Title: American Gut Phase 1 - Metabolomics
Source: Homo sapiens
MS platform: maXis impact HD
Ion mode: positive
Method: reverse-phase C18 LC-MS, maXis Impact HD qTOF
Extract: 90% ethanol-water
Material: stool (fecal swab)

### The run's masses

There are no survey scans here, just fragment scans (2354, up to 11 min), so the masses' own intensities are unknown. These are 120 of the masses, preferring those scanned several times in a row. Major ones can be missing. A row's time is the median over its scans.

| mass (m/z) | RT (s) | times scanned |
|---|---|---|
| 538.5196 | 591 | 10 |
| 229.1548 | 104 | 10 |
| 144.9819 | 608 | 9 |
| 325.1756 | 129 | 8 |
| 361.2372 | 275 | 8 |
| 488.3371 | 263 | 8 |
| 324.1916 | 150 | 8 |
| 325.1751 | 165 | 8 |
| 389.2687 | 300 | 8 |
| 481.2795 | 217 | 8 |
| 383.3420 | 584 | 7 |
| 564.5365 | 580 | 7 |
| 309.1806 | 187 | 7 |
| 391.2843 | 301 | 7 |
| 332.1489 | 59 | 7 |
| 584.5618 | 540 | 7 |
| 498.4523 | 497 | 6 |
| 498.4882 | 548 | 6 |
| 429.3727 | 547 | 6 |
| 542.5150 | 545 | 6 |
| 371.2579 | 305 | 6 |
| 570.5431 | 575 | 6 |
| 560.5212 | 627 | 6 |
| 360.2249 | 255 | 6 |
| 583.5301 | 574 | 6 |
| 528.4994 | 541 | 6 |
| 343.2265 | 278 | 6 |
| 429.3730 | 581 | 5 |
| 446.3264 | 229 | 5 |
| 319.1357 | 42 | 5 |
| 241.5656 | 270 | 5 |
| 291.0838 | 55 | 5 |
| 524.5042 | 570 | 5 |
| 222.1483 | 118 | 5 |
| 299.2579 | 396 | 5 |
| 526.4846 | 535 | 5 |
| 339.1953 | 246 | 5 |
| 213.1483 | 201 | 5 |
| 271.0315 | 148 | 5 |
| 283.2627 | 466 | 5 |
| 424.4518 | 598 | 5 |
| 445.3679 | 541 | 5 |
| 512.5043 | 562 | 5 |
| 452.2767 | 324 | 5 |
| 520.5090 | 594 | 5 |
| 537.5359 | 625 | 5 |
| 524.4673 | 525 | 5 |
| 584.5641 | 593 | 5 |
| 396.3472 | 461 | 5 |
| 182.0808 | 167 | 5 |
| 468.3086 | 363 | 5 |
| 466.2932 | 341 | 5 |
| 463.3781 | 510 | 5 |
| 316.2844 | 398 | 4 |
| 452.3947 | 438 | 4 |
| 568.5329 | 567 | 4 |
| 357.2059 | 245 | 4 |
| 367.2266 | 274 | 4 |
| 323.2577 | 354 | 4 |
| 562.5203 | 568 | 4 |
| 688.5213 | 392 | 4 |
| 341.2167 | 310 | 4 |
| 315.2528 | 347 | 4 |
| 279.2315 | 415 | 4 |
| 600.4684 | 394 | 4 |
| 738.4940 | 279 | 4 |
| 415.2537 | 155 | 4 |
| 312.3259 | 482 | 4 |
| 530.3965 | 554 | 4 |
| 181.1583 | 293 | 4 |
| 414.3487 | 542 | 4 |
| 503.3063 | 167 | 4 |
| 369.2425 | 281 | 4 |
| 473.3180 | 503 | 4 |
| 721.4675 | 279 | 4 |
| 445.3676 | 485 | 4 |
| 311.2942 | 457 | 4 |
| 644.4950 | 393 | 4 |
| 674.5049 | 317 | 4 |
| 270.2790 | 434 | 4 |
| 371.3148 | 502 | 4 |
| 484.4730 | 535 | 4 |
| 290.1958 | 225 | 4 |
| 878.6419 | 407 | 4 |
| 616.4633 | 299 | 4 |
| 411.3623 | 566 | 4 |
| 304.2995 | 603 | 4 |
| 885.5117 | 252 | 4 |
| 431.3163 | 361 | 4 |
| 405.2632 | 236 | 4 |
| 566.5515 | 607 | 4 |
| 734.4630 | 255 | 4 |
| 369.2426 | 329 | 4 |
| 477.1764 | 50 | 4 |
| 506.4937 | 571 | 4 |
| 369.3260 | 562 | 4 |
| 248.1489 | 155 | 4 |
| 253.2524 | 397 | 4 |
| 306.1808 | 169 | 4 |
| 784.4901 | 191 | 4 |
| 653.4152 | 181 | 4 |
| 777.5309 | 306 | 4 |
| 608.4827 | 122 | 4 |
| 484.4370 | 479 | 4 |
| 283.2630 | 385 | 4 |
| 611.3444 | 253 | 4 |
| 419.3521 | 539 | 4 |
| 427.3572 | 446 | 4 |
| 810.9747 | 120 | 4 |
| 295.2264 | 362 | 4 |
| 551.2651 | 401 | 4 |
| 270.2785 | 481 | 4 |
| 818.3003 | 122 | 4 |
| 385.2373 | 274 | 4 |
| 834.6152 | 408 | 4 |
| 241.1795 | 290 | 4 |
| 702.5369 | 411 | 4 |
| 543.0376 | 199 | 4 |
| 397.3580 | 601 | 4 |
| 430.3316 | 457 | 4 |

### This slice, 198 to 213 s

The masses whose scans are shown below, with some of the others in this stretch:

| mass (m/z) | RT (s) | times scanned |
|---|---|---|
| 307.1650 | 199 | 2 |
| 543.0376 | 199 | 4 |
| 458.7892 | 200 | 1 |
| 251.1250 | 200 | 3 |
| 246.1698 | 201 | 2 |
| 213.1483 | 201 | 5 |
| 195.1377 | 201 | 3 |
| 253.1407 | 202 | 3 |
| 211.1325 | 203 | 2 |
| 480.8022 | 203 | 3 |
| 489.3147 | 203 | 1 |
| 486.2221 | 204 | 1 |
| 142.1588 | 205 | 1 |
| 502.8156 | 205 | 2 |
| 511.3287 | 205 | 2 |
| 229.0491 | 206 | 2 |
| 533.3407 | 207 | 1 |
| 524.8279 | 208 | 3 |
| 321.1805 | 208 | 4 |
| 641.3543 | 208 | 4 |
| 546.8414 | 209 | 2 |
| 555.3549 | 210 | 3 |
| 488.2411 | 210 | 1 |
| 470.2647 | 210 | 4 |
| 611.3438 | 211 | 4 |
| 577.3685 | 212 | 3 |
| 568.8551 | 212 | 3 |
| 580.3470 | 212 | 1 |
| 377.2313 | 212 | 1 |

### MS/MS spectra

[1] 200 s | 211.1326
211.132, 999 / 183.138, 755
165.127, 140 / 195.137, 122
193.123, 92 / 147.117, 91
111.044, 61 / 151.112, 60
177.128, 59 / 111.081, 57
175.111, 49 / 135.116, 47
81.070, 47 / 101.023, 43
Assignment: Ion formula C12H19O3+; adduct and structure open. Possibly formed in the source.
Peaks: 81.070 C6H9+ | 101.023 C4H5O3+ | 111.044 C6H7O2+ | 111.081 C7H11O+ | 135.116 C10H15+ | 147.117 C11H15+ | 151.112 C10H15O+ | 165.127 C11H17O+ | 175.111 C12H15O+ | 183.138 C11H19O2+ | 211.132 precursor

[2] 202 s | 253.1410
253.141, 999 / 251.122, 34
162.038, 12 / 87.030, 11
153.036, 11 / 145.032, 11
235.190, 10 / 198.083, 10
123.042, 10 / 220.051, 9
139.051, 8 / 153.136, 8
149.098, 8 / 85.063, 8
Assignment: Ion formula C12H22NaO4+; adduct and structure open. A better scan would help confirm this.

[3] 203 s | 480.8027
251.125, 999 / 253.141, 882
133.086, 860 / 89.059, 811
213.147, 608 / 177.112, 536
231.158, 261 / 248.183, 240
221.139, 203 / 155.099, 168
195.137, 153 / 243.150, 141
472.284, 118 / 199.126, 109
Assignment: Small ions: 133.086 C6H13O3+, 89.059 C4H9O2+. Often a marker: 133.086 (polyethylene glycol unit), 89.059 (polyethylene glycol unit); isomers are possible.

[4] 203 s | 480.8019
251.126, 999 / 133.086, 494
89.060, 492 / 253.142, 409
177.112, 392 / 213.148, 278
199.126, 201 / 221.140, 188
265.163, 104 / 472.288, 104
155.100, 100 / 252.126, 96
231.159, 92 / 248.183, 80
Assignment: Small ions: 133.086 C6H13O3+, 89.060 C4H9O2+. Often a marker: 133.086 (polyethylene glycol unit), 89.060 (polyethylene glycol unit); isomers are possible.

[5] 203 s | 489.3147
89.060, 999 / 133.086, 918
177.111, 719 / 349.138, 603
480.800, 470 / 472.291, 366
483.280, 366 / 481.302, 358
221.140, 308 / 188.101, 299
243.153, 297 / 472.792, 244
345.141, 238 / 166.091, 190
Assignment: Small ions: 133.086 C6H13O3+, 89.060 C4H9O2+. Often a marker: 133.086 (polyethylene glycol unit), 89.060 (polyethylene glycol unit); isomers are possible.

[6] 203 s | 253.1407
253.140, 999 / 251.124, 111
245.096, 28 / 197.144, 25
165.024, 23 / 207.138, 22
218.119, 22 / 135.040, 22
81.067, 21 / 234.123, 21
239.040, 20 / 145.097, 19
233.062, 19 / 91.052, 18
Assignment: C12H22NaO4+; most likely C12H22O4 as [M+Na]+. No structure assigned.

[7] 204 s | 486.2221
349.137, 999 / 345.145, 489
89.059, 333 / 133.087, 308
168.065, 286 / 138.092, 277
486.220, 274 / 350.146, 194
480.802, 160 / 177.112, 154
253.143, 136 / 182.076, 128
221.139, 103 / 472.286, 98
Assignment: Small ions: 168.065 C8H10NO3+, 138.092 C8H12NO+, 89.059 C4H9O2+. Often a marker: 89.059 (polyethylene glycol unit); isomers are possible.

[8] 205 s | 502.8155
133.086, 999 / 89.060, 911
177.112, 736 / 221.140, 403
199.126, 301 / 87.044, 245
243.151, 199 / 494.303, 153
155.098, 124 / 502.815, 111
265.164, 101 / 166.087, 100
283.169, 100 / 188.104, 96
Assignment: Small ions: 133.086 C6H13O3+, 89.060 C4H9O2+, 87.044 C4H7O2+. Often a marker: 133.086 (polyethylene glycol unit), 89.060 (polyethylene glycol unit); isomers are possible.

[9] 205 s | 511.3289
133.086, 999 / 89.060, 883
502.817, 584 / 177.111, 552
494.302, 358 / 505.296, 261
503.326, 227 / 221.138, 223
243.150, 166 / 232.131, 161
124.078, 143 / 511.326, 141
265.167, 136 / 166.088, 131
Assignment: Losses from the precursor: NH3 to 494.302. Small ions: 133.086 C6H13O3+, 89.060 C4H9O2+. Often a marker: 133.086 (polyethylene glycol unit), 89.060 (polyethylene glycol unit); isomers are possible.

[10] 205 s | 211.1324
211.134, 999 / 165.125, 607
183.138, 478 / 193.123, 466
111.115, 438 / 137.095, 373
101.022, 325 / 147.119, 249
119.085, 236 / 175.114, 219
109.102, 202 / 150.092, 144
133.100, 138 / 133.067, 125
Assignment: Ion formula C12H19O3+; adduct and structure open.
Peaks: 101.022 C4H5O3+ | 109.102 C8H13+ | 119.085 C9H11+ | 133.100 C10H13+ | 137.095 C9H13O+ | 183.138 C11H19O2+ | 193.123 C12H17O2+ | 211.134 precursor

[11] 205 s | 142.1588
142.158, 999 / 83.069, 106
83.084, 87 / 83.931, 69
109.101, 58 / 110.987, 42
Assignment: Ion formula C9H20N+; adduct and structure open.

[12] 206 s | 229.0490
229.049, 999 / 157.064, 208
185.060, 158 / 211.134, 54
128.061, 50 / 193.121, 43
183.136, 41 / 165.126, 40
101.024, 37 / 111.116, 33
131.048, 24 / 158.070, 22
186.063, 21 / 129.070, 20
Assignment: Ion formula C13H9O4+; adduct and structure open.
Candidates for C13H8O4 [M+H]+, with the chance of each: 0.35 Urolithin, O=c1oc2cc(O)ccc2c2ccc(O)cc12 | 0.05 4-methylpyrano[2,3-f]chromene-2,10-dione, Cc1cc(=O)oc2c1ccc1occc(=O)c12 | 0.60 other
Peaks: 128.061 C10H8+• | 129.070 C10H9+ | 157.064 C11H9O+ | 185.060 C12H9O2+ | 229.049 precursor

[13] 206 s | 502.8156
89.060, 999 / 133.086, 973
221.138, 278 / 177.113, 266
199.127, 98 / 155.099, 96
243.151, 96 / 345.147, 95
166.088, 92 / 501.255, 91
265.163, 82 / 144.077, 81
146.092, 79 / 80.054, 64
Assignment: Small ions: 146.092 C5H12N3O2+, 133.086 C6H13O3+, 89.060 C4H9O2+. Often a marker: 133.086 (polyethylene glycol unit), 89.060 (polyethylene glycol unit); isomers are possible.

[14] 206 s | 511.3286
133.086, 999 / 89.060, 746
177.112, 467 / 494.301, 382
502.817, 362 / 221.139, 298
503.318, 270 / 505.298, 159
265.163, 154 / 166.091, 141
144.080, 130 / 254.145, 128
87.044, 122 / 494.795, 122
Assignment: Best ion formula, uncertain: C28H47O8+. A better scan would help confirm this.
Peaks: 87.044 C4H7O2+ | 265.163 C12H25O6+

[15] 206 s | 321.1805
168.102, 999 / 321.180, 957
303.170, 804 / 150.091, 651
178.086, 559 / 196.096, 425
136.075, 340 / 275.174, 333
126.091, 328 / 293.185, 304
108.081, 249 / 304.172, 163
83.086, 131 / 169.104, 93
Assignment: Ion formula C17H25N2O4+; adduct and structure open.
Peaks: 83.086 C6H11+ | 108.081 C7H10N+ | 126.091 C7H12NO+ | 136.075 C8H10NO+ | 150.091 C9H12NO+ | 168.102 C9H14NO2+ | 178.086 C10H12NO2+ | 196.096 C10H14NO3+ | 275.174 C16H23N2O2+ | 293.185 C16H25N2O3+ | 303.170 C17H23N2O3+ | 321.180 precursor

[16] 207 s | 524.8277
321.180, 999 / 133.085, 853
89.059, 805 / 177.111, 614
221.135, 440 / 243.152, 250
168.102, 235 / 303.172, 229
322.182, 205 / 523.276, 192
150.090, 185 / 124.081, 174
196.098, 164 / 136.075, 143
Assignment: Small ions: 168.102 C9H14NO2+, 89.059 C4H9O2+. Often a marker: 89.059 (polyethylene glycol unit); isomers are possible.

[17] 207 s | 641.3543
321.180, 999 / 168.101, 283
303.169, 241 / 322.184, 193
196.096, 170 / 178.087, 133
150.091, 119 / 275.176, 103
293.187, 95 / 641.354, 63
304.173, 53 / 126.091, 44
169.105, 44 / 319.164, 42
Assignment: Best ion formula, uncertain: C34H49N4O8+. This ion alone may not settle the call.
Peaks: 126.091 C7H12NO+ | 150.091 C9H12NO+ | 168.101 C9H14NO2+ | 178.087 C10H12NO2+ | 196.096 C10H14NO3+ | 275.176 C16H23N2O2+ | 293.187 C16H25N2O3+ | 303.169 C17H23N2O3+ | 319.164 C17H23N2O4+ | 321.180 C17H25N2O4+ | 641.354 precursor

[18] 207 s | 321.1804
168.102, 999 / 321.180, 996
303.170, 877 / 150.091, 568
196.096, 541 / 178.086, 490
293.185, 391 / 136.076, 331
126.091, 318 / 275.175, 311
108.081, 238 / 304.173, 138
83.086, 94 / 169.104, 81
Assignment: Ion formula C17H25N2O4+; adduct and structure open.
Peaks: 83.086 C6H11+ | 108.081 C7H10N+ | 126.091 C7H12NO+ | 136.076 C8H10NO+ | 150.091 C9H12NO+ | 168.102 C9H14NO2+ | 178.086 C10H12NO2+ | 196.096 C10H14NO3+ | 275.175 C16H23N2O2+ | 293.185 C16H25N2O3+ | 303.170 C17H23N2O3+ | 321.180 precursor

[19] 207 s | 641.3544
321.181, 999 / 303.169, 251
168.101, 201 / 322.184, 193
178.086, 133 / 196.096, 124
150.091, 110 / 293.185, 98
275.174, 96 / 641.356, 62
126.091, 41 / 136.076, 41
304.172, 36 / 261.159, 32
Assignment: Best ion formula, uncertain: C34H49N4O8+. This ion alone may not settle the call.
Peaks: 126.091 C7H12NO+ | 136.076 C8H10NO+ | 150.091 C9H12NO+ | 168.101 C9H14NO2+ | 178.086 C10H12NO2+ | 196.096 C10H14NO3+ | 275.174 C16H23N2O2+ | 293.185 C16H25N2O3+ | 303.169 C17H23N2O3+ | 321.181 C17H25N2O4+ | 641.356 precursor

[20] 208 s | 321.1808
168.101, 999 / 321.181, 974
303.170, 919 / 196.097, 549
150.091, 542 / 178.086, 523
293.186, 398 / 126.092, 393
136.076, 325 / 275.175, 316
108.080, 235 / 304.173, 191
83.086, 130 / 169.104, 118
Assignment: Ion formula C17H25N2O4+; adduct and structure open.
Peaks: 83.086 C6H11+ | 108.080 C7H10N+ | 126.092 C7H12NO+ | 136.076 C8H10NO+ | 150.091 C9H12NO+ | 168.101 C9H14NO2+ | 178.086 C10H12NO2+ | 196.097 C10H14NO3+ | 275.175 C16H23N2O2+ | 293.186 C16H25N2O3+ | 303.170 C17H23N2O3+ | 321.181 precursor

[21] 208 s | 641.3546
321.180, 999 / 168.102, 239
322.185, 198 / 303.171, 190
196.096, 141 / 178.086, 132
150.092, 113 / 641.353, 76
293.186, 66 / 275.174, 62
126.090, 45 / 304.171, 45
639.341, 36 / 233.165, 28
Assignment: Best ion formula, uncertain: C34H49N4O8+. This ion alone may not settle the call.
Peaks: 150.092 C9H12NO+ | 168.102 C9H14NO2+ | 178.086 C10H12NO2+ | 196.096 C10H14NO3+ | 275.174 C16H23N2O2+ | 293.186 C16H25N2O3+ | 303.171 C17H23N2O3+ | 321.180 C17H25N2O4+ | 641.353 precursor

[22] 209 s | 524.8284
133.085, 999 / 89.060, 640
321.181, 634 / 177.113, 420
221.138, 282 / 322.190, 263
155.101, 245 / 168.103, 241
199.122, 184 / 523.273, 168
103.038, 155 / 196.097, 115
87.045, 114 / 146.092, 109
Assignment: Small ions: 146.092 C5H12N3O2+, 89.060 C4H9O2+. Often a marker: 89.060 (polyethylene glycol unit); isomers are possible.

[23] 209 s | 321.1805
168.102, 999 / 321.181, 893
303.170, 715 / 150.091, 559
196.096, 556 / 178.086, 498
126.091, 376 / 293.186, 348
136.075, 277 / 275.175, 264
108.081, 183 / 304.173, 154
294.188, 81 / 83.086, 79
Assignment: Ion formula C17H25N2O4+; adduct and structure open.
Peaks: 83.086 C6H11+ | 108.081 C7H10N+ | 126.091 C7H12NO+ | 136.075 C8H10NO+ | 150.091 C9H12NO+ | 168.102 C9H14NO2+ | 178.086 C10H12NO2+ | 196.096 C10H14NO3+ | 275.175 C16H23N2O2+ | 293.186 C16H25N2O3+ | 303.170 C17H23N2O3+ | 321.181 precursor

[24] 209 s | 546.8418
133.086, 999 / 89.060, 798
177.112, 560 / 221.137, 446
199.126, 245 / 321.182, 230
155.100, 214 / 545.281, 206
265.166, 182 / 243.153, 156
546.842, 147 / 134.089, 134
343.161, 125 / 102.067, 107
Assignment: Small ions: 133.086 C6H13O3+, 89.060 C4H9O2+. Often a marker: 133.086 (polyethylene glycol unit), 89.060 (polyethylene glycol unit); isomers are possible.

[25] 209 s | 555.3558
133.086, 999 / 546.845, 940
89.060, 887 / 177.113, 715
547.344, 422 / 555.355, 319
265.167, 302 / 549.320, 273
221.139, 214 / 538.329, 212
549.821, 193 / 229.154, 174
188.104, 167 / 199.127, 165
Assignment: Losses from the precursor: NH3 to 538.329. Small ions: 133.086 C6H13O3+, 89.060 C4H9O2+. Often a marker: 133.086 (polyethylene glycol unit), 89.060 (polyethylene glycol unit); isomers are possible.

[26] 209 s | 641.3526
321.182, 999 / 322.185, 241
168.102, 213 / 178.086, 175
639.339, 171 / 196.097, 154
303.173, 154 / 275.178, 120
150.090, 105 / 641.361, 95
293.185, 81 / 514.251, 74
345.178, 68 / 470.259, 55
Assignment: Best ion formula, uncertain: C34H49N4O8+. This ion alone may not settle the call.
Peaks: 150.090 C9H12NO+ | 168.102 C9H14NO2+ | 178.086 C10H12NO2+ | 196.097 C10H14NO3+ | 275.178 C21H23+ | 293.185 C16H25N2O3+ | 321.182 C17H25N2O4+ | 641.361 precursor

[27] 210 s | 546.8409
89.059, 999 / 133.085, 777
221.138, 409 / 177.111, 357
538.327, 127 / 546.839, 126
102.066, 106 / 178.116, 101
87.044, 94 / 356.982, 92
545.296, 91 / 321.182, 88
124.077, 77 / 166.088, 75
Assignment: Small ions: 89.059 C4H9O2+, 87.044 C4H7O2+. Often a marker: 89.059 (polyethylene glycol unit); isomers are possible.

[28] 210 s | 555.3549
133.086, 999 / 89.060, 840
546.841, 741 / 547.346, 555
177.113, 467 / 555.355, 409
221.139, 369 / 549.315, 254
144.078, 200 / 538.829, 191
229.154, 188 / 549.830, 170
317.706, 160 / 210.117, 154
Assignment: Best ion formula, uncertain: C30H51O9+. A better scan would help confirm this.

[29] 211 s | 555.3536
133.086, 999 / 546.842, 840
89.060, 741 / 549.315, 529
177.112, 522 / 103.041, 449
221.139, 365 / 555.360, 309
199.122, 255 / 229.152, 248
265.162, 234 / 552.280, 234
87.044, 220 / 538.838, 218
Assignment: Best ion formula, uncertain: C30H51O9+. A better scan would help confirm this. Some main peaks are unassigned, so the spectrum may be mixed.

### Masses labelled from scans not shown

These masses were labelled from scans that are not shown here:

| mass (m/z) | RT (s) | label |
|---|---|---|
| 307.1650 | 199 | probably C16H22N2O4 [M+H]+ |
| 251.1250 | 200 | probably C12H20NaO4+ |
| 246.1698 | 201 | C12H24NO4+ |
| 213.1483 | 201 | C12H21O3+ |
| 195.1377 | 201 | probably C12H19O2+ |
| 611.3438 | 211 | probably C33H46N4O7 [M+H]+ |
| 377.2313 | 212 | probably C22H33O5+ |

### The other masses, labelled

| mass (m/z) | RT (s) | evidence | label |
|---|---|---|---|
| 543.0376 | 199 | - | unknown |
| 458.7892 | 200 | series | probably an ethoxylated polymer, in a series 44.026 Da apart in neutral mass |
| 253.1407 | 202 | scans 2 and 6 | probably C12H22O4 [M+Na]+ |
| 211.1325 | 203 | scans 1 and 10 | C12H19O3+ |
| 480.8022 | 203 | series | probably an ethoxylated polymer, in a series 44.026 Da apart in neutral mass |
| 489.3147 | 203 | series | probably an ethoxylated polymer, in a series 44.026 Da apart in neutral mass |
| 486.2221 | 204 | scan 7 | unknown |
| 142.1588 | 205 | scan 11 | probably C9H20N+ |
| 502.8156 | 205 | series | probably an ethoxylated polymer, in a series 44.026 Da apart in neutral mass |
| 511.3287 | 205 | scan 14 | tentatively C28H47O8+, in a PEG-type series, so probably a contaminant |
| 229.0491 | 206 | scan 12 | C13H9O4+ |
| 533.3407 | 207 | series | probably an ethoxylated polymer, in a series 44.026 Da apart in neutral mass |
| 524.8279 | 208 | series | probably an ethoxylated polymer, in a series 44.026 Da apart in neutral mass |
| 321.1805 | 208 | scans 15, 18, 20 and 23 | C17H25N2O4+ |
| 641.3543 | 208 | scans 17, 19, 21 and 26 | tentatively C34H49N4O8+ |
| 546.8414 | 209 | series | probably an ethoxylated polymer, in a series 44.026 Da apart in neutral mass |
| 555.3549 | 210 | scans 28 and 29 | tentatively C30H51O9+, in a PEG-type series, so probably a contaminant |
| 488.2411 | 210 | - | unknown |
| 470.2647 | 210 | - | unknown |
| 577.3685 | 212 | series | probably an ethoxylated polymer, in a series 44.026 Da apart in neutral mass |
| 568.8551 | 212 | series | probably an ethoxylated polymer, in a series 44.026 Da apart in neutral mass |
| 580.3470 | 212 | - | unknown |